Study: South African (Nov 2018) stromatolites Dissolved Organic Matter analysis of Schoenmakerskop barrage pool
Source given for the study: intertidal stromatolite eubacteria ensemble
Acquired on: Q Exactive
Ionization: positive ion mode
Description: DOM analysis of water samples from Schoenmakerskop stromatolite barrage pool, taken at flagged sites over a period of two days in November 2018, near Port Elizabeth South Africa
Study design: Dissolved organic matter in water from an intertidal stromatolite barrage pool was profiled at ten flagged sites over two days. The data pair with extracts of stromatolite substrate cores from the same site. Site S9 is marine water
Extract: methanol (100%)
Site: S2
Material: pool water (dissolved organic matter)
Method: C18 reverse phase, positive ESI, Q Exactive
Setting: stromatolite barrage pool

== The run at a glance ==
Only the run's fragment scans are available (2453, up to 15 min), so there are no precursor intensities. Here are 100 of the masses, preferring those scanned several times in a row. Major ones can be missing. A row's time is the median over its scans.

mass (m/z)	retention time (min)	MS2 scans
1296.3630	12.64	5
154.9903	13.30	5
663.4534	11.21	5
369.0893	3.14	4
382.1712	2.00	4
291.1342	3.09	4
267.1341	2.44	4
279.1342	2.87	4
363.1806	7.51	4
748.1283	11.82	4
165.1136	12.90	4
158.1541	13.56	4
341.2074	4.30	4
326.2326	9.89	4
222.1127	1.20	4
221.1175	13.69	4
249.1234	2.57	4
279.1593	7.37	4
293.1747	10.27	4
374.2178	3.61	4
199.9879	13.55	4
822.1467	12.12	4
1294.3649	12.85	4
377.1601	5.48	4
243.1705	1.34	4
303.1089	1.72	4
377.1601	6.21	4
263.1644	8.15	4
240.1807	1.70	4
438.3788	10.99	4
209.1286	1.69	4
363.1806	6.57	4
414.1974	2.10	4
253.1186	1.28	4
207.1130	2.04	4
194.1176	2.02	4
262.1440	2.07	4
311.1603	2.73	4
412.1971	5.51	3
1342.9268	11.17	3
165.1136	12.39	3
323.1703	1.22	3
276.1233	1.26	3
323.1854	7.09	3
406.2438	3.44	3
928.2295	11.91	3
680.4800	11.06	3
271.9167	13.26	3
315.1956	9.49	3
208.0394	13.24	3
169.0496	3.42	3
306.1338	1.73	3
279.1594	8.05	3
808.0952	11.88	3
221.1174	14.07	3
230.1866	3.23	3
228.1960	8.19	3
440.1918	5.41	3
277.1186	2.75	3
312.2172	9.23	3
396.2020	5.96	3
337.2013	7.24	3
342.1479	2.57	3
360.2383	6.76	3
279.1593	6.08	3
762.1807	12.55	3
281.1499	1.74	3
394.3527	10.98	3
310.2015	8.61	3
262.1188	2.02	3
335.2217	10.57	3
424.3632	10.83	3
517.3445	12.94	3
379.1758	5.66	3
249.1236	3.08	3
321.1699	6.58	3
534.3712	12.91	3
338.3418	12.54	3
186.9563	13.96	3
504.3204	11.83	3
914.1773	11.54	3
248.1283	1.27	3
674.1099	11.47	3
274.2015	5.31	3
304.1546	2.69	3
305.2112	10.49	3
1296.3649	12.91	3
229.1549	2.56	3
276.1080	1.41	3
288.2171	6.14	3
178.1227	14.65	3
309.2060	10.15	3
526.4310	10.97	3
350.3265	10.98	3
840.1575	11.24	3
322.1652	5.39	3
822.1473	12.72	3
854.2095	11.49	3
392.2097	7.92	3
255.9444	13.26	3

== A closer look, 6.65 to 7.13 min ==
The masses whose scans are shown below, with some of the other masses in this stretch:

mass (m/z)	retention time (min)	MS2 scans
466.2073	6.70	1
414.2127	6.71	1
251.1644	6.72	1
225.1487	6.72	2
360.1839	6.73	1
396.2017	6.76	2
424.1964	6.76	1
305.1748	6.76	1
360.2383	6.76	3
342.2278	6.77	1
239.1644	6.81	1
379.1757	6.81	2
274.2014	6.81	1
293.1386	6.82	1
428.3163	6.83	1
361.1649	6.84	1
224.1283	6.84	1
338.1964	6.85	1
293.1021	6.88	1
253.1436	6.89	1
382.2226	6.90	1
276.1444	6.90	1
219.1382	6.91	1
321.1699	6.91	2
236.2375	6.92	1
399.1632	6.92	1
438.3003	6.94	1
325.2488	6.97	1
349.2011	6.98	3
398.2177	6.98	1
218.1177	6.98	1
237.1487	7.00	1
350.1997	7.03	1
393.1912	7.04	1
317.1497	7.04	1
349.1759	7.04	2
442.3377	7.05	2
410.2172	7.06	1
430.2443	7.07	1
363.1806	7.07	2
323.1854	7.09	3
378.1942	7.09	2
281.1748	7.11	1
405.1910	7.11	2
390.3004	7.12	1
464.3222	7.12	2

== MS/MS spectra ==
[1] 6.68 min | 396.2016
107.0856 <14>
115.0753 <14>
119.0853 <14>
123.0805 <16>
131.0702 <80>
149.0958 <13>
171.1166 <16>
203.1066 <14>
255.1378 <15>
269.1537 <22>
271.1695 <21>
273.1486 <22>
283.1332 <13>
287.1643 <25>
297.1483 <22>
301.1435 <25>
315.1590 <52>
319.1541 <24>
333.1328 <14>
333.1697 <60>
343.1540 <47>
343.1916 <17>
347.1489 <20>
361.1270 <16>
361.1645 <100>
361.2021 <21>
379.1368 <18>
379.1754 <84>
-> C20H30NO7+; most likely C20H26O7 as [M+NH4]+. No structure assigned. Estimated probability 0.98.
Peaks: m/z 379.1754 C20H27O7+ (loss of NH3); m/z 361.1645 C20H25O6+ (loss of H2O + NH3); m/z 347.1489 C19H23O6+; m/z 343.1540 C20H23O5+ (loss of 2 H2O + NH3); m/z 333.1697 C19H25O5+ (loss of CH5NO2); m/z 333.1328 C18H21O6+; m/z 319.1541 C18H23O5+ (loss of C2H7NO2); m/z 315.1590 C19H23O4+; m/z 301.1435 C18H21O4+; m/z 297.1483 C19H21O3+; m/z 287.1643 C18H23O3+; m/z 283.1332 C18H19O3+; m/z 273.1486 C17H21O3+; m/z 271.1695 C18H23O2+; m/z 269.1537 C18H21O2+; m/z 255.1378 C17H19O2+; m/z 203.1066 C13H15O2+; m/z 171.1166 C13H15+; m/z 149.0958 C10H13O+; m/z 131.0702 C6H11O3+; m/z 123.0805 C8H11O+; m/z 119.0853 C9H11+; m/z 115.0753 C6H11O2+; m/z 107.0856 C8H11+

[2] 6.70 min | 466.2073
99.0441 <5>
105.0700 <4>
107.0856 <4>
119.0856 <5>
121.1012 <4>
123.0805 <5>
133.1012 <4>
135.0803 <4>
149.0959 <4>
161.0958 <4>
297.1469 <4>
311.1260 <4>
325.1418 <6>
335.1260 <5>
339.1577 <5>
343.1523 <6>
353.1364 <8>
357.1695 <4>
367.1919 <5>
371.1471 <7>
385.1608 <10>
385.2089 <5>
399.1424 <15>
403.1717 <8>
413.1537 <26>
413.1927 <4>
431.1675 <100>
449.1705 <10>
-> C23H32NO9+; most likely C23H28O9 as [M+NH4]+. No structure assigned.

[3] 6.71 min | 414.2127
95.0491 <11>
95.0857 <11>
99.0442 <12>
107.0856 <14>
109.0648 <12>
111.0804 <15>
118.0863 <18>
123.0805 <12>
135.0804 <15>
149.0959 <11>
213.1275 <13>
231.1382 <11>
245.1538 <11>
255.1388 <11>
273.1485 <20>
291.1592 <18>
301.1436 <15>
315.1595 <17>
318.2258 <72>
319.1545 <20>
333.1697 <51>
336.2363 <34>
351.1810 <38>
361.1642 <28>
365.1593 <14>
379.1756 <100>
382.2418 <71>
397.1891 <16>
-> C20H32NO8+; most likely C20H28O8 as [M+NH4]+. No structure assigned. Estimated probability 0.95.
Peaks: m/z 379.1756 C20H27O7+ (loss of H2O + NH3); m/z 365.1593 C19H25O7+; m/z 361.1642 C20H25O6+ (loss of 2 H2O + NH3); m/z 351.1810 C19H27O6+ (loss of CH5NO2); m/z 333.1697 C19H25O5+; m/z 319.1545 C18H23O5+; m/z 315.1595 C19H23O4+; m/z 301.1436 C18H21O4+; m/z 291.1592 C17H23O4+; m/z 273.1485 C17H21O3+; m/z 255.1388 C17H19O2+; m/z 245.1538 C16H21O2+; m/z 231.1382 C15H19O2+; m/z 213.1275 C15H17O+; m/z 149.0959 C10H13O+; m/z 135.0804 C9H11O+; m/z 123.0805 C8H11O+; m/z 111.0804 C7H11O+; m/z 109.0648 C7H9O+; m/z 107.0856 C8H11+; m/z 99.0442 C5H7O2+; m/z 95.0857 C7H11+; m/z 95.0491 C6H7O+

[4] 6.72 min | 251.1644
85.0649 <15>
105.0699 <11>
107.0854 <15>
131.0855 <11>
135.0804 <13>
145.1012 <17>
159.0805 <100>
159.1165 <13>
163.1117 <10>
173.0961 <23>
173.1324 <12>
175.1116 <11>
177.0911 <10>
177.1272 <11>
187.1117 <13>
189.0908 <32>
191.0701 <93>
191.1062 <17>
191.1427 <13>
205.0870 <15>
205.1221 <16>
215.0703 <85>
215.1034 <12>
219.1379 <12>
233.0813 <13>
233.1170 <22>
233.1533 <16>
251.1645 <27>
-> C15H23O3+; most likely C15H22O3 as [M+H]+. No structure assigned.

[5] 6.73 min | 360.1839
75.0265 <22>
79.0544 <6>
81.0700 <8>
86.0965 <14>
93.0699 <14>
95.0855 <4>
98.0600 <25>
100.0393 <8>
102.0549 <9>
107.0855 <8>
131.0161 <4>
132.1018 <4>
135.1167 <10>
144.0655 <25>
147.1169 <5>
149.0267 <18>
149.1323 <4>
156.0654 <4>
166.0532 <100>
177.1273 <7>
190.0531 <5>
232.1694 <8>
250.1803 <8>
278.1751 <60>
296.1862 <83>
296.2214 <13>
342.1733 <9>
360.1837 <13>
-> The ion is C17H30NO5S+. Estimated probability 0.93. Class: Carboxylic acids and derivatives.
Candidates for C17H29NO5S [M+H]+, with the chance of each: 13% CCC=CCC1C(O)CCC1CC(=O)NC(CCS(C)=O)C(=O)O (in silico); 87% other
Peaks: m/z 360.1837 C17H30NO5S+ (precursor); m/z 342.1733 C17H28NO4S+ (loss of H2O); m/z 296.2214 C17H30NO3+ (loss of O2S); m/z 296.1862 C16H26NO4+ (loss of CH4OS); m/z 278.1751 C16H24NO3+; m/z 250.1803 C15H24NO2+; m/z 232.1694 C15H22NO+; m/z 190.0531 C7H12NO3S+; m/z 177.1273 C12H17O+; m/z 166.0532 C5H12NO3S+; m/z 149.1323 C11H17+; m/z 149.0267 C5H9O3S+; m/z 147.1169 C11H15+; m/z 144.0655 C6H10NO3+; m/z 135.1167 C10H15+; m/z 132.1018 C6H14NO2+; m/z 131.0161 C5H7O2S+; m/z 107.0855 C8H11+; m/z 102.0549 C4H8NO2+; m/z 100.0393 C4H6NO2+; m/z 98.0600 C5H8NO+; m/z 95.0855 C7H11+; m/z 93.0699 C7H9+; m/z 86.0965 C5H12N+; m/z 81.0700 C6H9+; m/z 79.0544 C6H7+; m/z 75.0265 C3H7S+

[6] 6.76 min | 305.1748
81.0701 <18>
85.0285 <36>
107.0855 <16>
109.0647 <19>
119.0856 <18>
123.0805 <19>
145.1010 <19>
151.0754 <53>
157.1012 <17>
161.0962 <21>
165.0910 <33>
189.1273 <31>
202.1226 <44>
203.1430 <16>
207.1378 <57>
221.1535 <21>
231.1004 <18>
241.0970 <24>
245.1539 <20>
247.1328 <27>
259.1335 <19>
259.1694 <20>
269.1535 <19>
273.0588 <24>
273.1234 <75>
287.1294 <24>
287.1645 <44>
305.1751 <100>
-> The ion is C18H25O4+. Estimated probability 1.00.
Peaks: m/z 305.1751 C18H25O4+ (precursor); m/z 287.1645 C18H23O3+ (loss of H2O); m/z 269.1535 C18H21O2+ (loss of 2 H2O); m/z 259.1694 C17H23O2+ (loss of CH2O2); m/z 259.1335 C16H19O3+ (loss of C2H6O); m/z 247.1328 C15H19O3+ (loss of C3H6O); m/z 245.1539 C16H21O2+ (loss of C2H4O2); m/z 221.1535 C14H21O2+ (loss of C4H4O2); m/z 207.1378 C13H19O2+ (loss of C5H6O2); m/z 203.1430 C14H19O+; m/z 189.1273 C13H17O+; m/z 165.0910 C10H13O2+; m/z 161.0962 C11H13O+; m/z 157.1012 C12H13+; m/z 151.0754 C9H11O2+; m/z 145.1010 C11H13+; m/z 123.0805 C8H11O+; m/z 119.0856 C9H11+; m/z 109.0647 C7H9O+; m/z 107.0855 C8H11+; m/z 85.0285 C4H5O2+; m/z 81.0701 C6H9+

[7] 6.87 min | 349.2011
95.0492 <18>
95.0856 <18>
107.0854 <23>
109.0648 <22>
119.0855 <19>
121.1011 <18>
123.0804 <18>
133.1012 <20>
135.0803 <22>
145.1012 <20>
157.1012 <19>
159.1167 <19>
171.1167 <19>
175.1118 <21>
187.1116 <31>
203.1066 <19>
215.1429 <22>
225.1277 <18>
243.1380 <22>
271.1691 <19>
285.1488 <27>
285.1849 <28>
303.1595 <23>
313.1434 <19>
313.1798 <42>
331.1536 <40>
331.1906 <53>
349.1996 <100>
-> C20H29O5+; most likely C20H28O5 as [M+H]+. No structure assigned. Estimated probability 0.84.
Peaks: m/z 349.1996 C20H29O5+ (precursor); m/z 331.1906 C20H27O4+ (loss of H2O); m/z 313.1798 C20H25O3+ (loss of 2 H2O); m/z 303.1595 C18H23O4+ (loss of C2H6O); m/z 285.1849 C19H25O2+ (loss of CH2O2 + H2O); m/z 285.1488 C18H21O3+; m/z 271.1691 C18H23O2+ (loss of C2H6O3); m/z 243.1380 C16H19O2+; m/z 215.1429 C15H19O+; m/z 203.1066 C13H15O2+; m/z 187.1116 C13H15O+; m/z 175.1118 C12H15O+; m/z 171.1167 C13H15+; m/z 159.1167 C12H15+; m/z 157.1012 C12H13+; m/z 145.1012 C11H13+; m/z 135.0803 C9H11O+; m/z 133.1012 C10H13+; m/z 123.0804 C8H11O+; m/z 119.0855 C9H11+; m/z 109.0648 C7H9O+; m/z 107.0854 C8H11+; m/z 95.0856 C7H11+; m/z 95.0492 C6H7O+

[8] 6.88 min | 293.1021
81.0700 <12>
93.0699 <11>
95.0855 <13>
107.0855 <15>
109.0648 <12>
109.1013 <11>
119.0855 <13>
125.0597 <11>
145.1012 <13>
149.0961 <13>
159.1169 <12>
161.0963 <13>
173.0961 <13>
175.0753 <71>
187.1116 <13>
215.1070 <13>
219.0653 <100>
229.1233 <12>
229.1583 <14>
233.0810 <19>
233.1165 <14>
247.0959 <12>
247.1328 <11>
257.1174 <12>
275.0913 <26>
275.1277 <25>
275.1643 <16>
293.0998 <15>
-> The ion is C15H17O6+. Estimated probability 0.99.
Peaks: m/z 293.0998 C15H17O6+ (precursor); m/z 275.0913 C15H15O5+ (loss of H2O); m/z 247.0959 C14H15O4+ (loss of CH2O2); m/z 233.0810 C13H13O4+ (loss of C2H4O2); m/z 219.0653 C12H11O4+ (loss of C3H6O2); m/z 215.1070 C14H15O2+ (loss of CH2O4); m/z 187.1116 C13H15O+; m/z 175.0753 C11H11O2+; m/z 173.0961 C12H13O+; m/z 161.0963 C11H13O+; m/z 159.1169 C12H15+; m/z 149.0961 C10H13O+; m/z 145.1012 C11H13+; m/z 125.0597 C7H9O2+; m/z 119.0855 C9H11+; m/z 109.1013 C8H13+; m/z 109.0648 C7H9O+; m/z 107.0855 C8H11+; m/z 95.0855 C7H11+; m/z 93.0699 C7H9+; m/z 81.0700 C6H9+

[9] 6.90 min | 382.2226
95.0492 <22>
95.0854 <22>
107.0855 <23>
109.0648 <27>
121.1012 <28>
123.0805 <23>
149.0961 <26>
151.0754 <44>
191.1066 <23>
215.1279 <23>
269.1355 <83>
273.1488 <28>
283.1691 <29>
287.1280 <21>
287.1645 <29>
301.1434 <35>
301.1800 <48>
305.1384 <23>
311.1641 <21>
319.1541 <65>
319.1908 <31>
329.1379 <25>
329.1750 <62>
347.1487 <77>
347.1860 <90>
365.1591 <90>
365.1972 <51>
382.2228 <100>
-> C20H32NO6+; most likely C20H28O6 as [M+NH4]+. No structure assigned. This scan alone may not settle the call. Estimated probability 0.90.
Peaks: m/z 382.2228 C20H32NO6+ (precursor); m/z 347.1860 C20H27O5+ (loss of H2O + NH3); m/z 329.1750 C20H25O4+ (loss of 2 H2O + NH3); m/z 319.1908 C19H27O4+ (loss of CH5NO2); m/z 319.1541 C18H23O5+; m/z 311.1641 C20H23O3+; m/z 305.1384 C17H21O5+; m/z 301.1800 C19H25O3+; m/z 301.1434 C18H21O4+; m/z 287.1645 C18H23O3+; m/z 287.1280 C17H19O4+; m/z 283.1691 C19H23O2+; m/z 273.1488 C17H21O3+; m/z 215.1279 C11H19O4+; m/z 191.1066 C12H15O2+; m/z 151.0754 C9H11O2+; m/z 149.0961 C10H13O+; m/z 123.0805 C8H11O+; m/z 109.0648 C7H9O+; m/z 107.0855 C8H11+; m/z 95.0854 C7H11+; m/z 95.0492 C6H7O+

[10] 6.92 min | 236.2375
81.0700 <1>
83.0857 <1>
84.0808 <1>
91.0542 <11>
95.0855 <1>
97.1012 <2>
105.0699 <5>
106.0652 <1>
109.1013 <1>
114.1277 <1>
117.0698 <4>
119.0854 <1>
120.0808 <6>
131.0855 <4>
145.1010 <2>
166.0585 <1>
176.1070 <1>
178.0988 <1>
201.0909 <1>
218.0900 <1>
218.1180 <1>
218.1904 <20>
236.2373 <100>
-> Ion formula probably C16H30N+.

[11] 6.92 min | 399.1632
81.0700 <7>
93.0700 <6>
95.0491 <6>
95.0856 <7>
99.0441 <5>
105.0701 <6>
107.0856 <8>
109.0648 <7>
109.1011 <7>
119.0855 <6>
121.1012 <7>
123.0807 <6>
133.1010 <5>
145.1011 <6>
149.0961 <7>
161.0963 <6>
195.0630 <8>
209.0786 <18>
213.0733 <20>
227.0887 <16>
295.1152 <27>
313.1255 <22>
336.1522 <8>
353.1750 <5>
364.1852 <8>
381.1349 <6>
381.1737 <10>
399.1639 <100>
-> C17H28NaO9+; most likely C17H28O9 as [M+Na]+. No structure assigned. Estimated probability 0.95. Class: Carboxylic acids and derivatives.
Candidates for C17H28O9 [M+Na]+, with the chance of each: 10% COC(=O)CC(C)OC(=O)CC(C)OC(=O)CC(C)OC(=O)CC(C)O (in silico); 90% other
Peaks: m/z 399.1639 C17H28NaO9+ (precursor); m/z 313.1255 C13H22NaO7+ (loss of C4H6O2); m/z 295.1152 C13H20NaO6+; m/z 227.0887 C9H16NaO5+; m/z 213.0733 C8H14NaO5+; m/z 209.0786 C9H14NaO4+; m/z 195.0630 C8H12NaO4+; m/z 161.0963 C11H13O+; m/z 149.0961 C10H13O+; m/z 145.1011 C11H13+; m/z 133.1010 C10H13+; m/z 123.0807 C8H11O+; m/z 119.0855 C9H11+; m/z 109.1011 C8H13+; m/z 109.0648 C7H9O+; m/z 107.0856 C8H11+; m/z 105.0701 C8H9+; m/z 99.0441 C5H7O2+; m/z 95.0856 C7H11+; m/z 95.0491 C6H7O+; m/z 93.0700 C7H9+; m/z 81.0700 C6H9+

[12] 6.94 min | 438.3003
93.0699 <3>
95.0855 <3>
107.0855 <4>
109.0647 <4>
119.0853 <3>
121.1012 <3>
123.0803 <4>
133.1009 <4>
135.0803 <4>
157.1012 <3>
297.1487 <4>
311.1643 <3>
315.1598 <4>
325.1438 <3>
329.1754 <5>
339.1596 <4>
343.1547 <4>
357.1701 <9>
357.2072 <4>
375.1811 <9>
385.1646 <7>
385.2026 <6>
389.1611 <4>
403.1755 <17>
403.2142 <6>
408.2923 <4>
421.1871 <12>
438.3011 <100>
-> Small ions: 157.1012 C12H13+, 135.0803 C9H11O+, 133.1009 C10H13+, 123.0803 C8H11O+, 119.0853 C9H11+, 109.0647 C7H9O+, 107.0855 C8H11+, 95.0855 C7H11+, 93.0699 C7H9+. No confident formula. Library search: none.

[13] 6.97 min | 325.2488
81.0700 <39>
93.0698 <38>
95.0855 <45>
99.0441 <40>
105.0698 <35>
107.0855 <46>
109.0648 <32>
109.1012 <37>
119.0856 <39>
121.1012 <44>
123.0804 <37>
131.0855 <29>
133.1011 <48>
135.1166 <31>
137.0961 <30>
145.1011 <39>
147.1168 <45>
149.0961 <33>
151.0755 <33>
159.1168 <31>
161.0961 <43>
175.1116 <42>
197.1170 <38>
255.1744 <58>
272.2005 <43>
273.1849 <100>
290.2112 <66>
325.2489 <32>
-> Ion formula probably C18H33N2O3+. This spectrum alone may not be enough to confirm it. Estimated probability 0.68.
Peaks: m/z 325.2489 C18H33N2O3+ (precursor); m/z 290.2112 C18H28NO2+ (loss of H2O + NH3); m/z 272.2005 C18H26NO+ (loss of 2 H2O + NH3); m/z 197.1170 C11H17O3+; m/z 175.1116 C12H15O+; m/z 161.0961 C11H13O+; m/z 159.1168 C12H15+; m/z 151.0755 C9H11O2+; m/z 149.0961 C10H13O+; m/z 147.1168 C11H15+; m/z 145.1011 C11H13+; m/z 137.0961 C9H13O+; m/z 135.1166 C10H15+; m/z 133.1011 C10H13+; m/z 131.0855 C10H11+; m/z 123.0804 C8H11O+; m/z 119.0856 C9H11+; m/z 109.1012 C8H13+; m/z 109.0648 C7H9O+; m/z 107.0855 C8H11+; m/z 105.0698 C8H9+; m/z 99.0441 C5H7O2+; m/z 95.0855 C7H11+; m/z 93.0698 C7H9+; m/z 81.0700 C6H9+

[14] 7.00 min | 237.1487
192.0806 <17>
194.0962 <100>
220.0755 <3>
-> The ion is C14H21O3+. This scan alone may not settle the call. Some main peaks are unassigned, so the spectrum may be mixed.

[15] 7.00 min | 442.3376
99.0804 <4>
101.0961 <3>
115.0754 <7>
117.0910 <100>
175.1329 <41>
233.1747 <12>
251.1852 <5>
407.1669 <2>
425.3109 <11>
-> Likely PPG (7), CC(O)COC(C)COC(C)COC(C)COC(C)COC(C)COC(C)CO (C21H44O8, [M+NH4]+). Estimated probability 0.76.
Candidates for C21H44O8 [M+NH4]+, with the chance of each: 76% PPG (7), CC(O)COC(C)COC(C)COC(C)COC(C)COC(C)COC(C)CO; 4% CC(O)COCC(C)OCC(C)OCC(C)OCC(C)OCC(C)OCC(C)O; 20% other
Peaks: m/z 425.3109 C21H45O8+ (loss of NH3); m/z 251.1852 C12H27O5+; m/z 233.1747 C12H25O4+; m/z 175.1329 C9H19O3+; m/z 117.0910 C6H13O2+; m/z 115.0754 C6H11O2+

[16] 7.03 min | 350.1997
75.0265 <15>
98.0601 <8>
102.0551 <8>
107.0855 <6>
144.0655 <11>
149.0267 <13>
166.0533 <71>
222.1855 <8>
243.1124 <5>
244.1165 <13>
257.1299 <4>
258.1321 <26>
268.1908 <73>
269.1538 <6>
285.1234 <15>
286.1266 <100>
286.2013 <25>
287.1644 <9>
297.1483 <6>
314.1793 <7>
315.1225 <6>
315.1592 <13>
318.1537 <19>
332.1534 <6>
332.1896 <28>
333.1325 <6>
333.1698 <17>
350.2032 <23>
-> C16H32NO5S+; most likely C16H31NO5S as [M+H]+. No structure assigned. Estimated probability 0.99. Class: Carboxylic acids and derivatives.
Candidates for C16H31NO5S [M+H]+, with the chance of each: 16% CCCCCCCCC(O)CC(=O)NC(CCS(C)=O)C(=O)O (in silico); 84% other
Peaks: m/z 350.2032 C16H32NO5S+ (precursor); m/z 332.1896 C16H30NO4S+ (loss of H2O); m/z 314.1793 C16H28NO3S+ (loss of 2 H2O); m/z 286.2013 C15H28NO4+ (loss of CH4OS); m/z 268.1908 C15H26NO3+; m/z 222.1855 C14H24NO+; m/z 166.0533 C5H12NO3S+; m/z 149.0267 C5H9O3S+; m/z 144.0655 C6H10NO3+; m/z 107.0855 C8H11+; m/z 102.0551 C4H8NO2+; m/z 98.0601 C5H8NO+; m/z 75.0265 C3H7S+

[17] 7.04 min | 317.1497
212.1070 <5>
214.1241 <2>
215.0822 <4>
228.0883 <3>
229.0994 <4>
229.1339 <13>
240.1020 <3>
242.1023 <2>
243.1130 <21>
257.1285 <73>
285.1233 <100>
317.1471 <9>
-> C17H21N2O4+; most likely C17H20N2O4 as [M+H]+. No structure assigned. Estimated probability 0.84.
Peaks: m/z 317.1471 C17H21N2O4+ (precursor); m/z 285.1233 C16H17N2O3+ (loss of CH4O); m/z 257.1285 C15H17N2O2+ (loss of C2H4O2); m/z 243.1130 C14H15N2O2+ (loss of C3H6O2); m/z 229.1339 C14H17N2O+ (loss of C3H4O3); m/z 215.0822 C12H11N2O2+; m/z 212.1070 C14H14NO+

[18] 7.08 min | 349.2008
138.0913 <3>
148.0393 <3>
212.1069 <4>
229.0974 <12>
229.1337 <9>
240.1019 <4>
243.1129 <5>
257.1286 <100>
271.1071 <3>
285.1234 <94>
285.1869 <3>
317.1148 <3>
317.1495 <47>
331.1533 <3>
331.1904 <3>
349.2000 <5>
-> The ion is C20H29O5+. This scan alone may not settle the call. Some main peaks are unassigned, so the spectrum may be mixed.

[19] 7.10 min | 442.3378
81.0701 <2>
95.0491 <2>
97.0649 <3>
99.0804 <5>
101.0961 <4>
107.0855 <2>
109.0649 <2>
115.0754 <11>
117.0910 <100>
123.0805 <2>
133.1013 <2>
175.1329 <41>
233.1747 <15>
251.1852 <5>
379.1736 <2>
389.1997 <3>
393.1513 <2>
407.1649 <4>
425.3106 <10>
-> Likely PPG (7), CC(O)COC(C)COC(C)COC(C)COC(C)COC(C)COC(C)CO (C21H44O8, [M+NH4]+). Estimated probability 0.74. Class: Organooxygen compounds.
Candidates for C21H44O8 [M+NH4]+, with the chance of each: 74% PPG (7), CC(O)COC(C)COC(C)COC(C)COC(C)COC(C)COC(C)CO; 4% CC(O)COCC(C)OCC(C)OCC(C)OCC(C)OCC(C)OCC(C)O; 22% other
Peaks: m/z 425.3106 C21H45O8+ (loss of NH3); m/z 251.1852 C12H27O5+; m/z 233.1747 C12H25O4+; m/z 175.1329 C9H19O3+; m/z 117.0910 C6H13O2+; m/z 115.0754 C6H11O2+; m/z 99.0804 C6H11O+

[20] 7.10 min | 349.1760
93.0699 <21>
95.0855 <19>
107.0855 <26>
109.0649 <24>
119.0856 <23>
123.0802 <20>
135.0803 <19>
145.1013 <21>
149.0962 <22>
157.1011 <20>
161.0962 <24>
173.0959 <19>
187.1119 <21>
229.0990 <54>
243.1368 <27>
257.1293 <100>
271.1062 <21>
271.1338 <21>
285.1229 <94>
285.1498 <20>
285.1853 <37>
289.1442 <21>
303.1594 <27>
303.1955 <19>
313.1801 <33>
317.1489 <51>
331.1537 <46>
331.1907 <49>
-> Ion formula probably C18H25N2O5+. Estimated probability 0.54.
Peaks: m/z 317.1489 C17H21N2O4+ (loss of CH4O); m/z 289.1442 C17H21O4+ (loss of CH4N2O); m/z 285.1229 C16H17N2O3+; m/z 271.1338 C17H19O3+ (loss of CH6N2O2); m/z 257.1293 C15H17N2O2+ (loss of C3H8O3); m/z 187.1119 C13H15O+; m/z 173.0959 C12H13O+; m/z 161.0962 C11H13O+; m/z 157.1011 C12H13+; m/z 149.0962 C10H13O+; m/z 145.1013 C11H13+; m/z 135.0803 C9H11O+; m/z 123.0802 C8H11O+; m/z 119.0856 C9H11+; m/z 109.0649 C7H9O+; m/z 107.0855 C8H11+; m/z 95.0855 C7H11+; m/z 93.0699 C7H9+

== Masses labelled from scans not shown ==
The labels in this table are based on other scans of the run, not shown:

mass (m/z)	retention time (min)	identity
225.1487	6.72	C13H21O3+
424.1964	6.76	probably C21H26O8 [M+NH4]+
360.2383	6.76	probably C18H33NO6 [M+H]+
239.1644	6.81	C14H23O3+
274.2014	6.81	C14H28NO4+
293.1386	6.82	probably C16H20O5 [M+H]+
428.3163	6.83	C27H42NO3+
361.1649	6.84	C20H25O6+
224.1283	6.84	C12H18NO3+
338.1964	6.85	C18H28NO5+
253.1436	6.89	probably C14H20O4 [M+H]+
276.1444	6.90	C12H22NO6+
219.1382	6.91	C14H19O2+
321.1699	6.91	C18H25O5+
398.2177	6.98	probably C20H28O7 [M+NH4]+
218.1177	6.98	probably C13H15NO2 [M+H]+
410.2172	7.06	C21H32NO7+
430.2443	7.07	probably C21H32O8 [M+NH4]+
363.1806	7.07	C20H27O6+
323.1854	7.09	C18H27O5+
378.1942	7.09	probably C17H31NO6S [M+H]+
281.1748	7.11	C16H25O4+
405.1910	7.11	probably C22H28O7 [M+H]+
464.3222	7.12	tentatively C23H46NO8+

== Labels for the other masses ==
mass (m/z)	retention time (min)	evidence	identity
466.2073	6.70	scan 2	probably C23H28O9 [M+NH4]+
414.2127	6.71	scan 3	probably C20H28O8 [M+NH4]+
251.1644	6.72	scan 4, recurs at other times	probably C15H22O3 [M+H]+ (perhaps background, or a peak's tail)
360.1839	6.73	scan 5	C17H30NO5S+
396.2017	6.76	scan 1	probably C20H26O7 [M+NH4]+
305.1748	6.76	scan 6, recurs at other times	C18H25O4+ (perhaps background, or a peak's tail)
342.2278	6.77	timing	probably [M+H-H2O]+ of the molecule that gives 360.2383 (C18H33NO6)
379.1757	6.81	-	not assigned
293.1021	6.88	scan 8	C15H17O6+
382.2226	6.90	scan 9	probably C20H28O6 [M+NH4]+
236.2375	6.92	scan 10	tentatively C16H30N+
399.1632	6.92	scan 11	probably C17H28O9 [M+Na]+
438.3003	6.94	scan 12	not assigned
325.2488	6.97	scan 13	tentatively C18H33N2O3+
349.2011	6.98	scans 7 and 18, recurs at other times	probably C20H28O5 [M+H]+ (perhaps background, or a peak's tail)
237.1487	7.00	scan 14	probably C14H21O3+ (the spectrum may be mixed)
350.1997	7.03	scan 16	probably C16H31NO5S [M+H]+
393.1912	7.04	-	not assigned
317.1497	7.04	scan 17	probably C17H20N2O4 [M+H]+
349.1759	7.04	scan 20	tentatively C18H25N2O5+
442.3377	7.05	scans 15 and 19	likely PPG (7), C21H44O8 [M+NH4]+, usually a lab contaminant
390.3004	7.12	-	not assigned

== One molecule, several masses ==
- At 6.76 min, 2 masses probably come from one molecule, C18H33NO6: 360.2383 [M+H]+ and 342.2278 [M+H-H2O]+.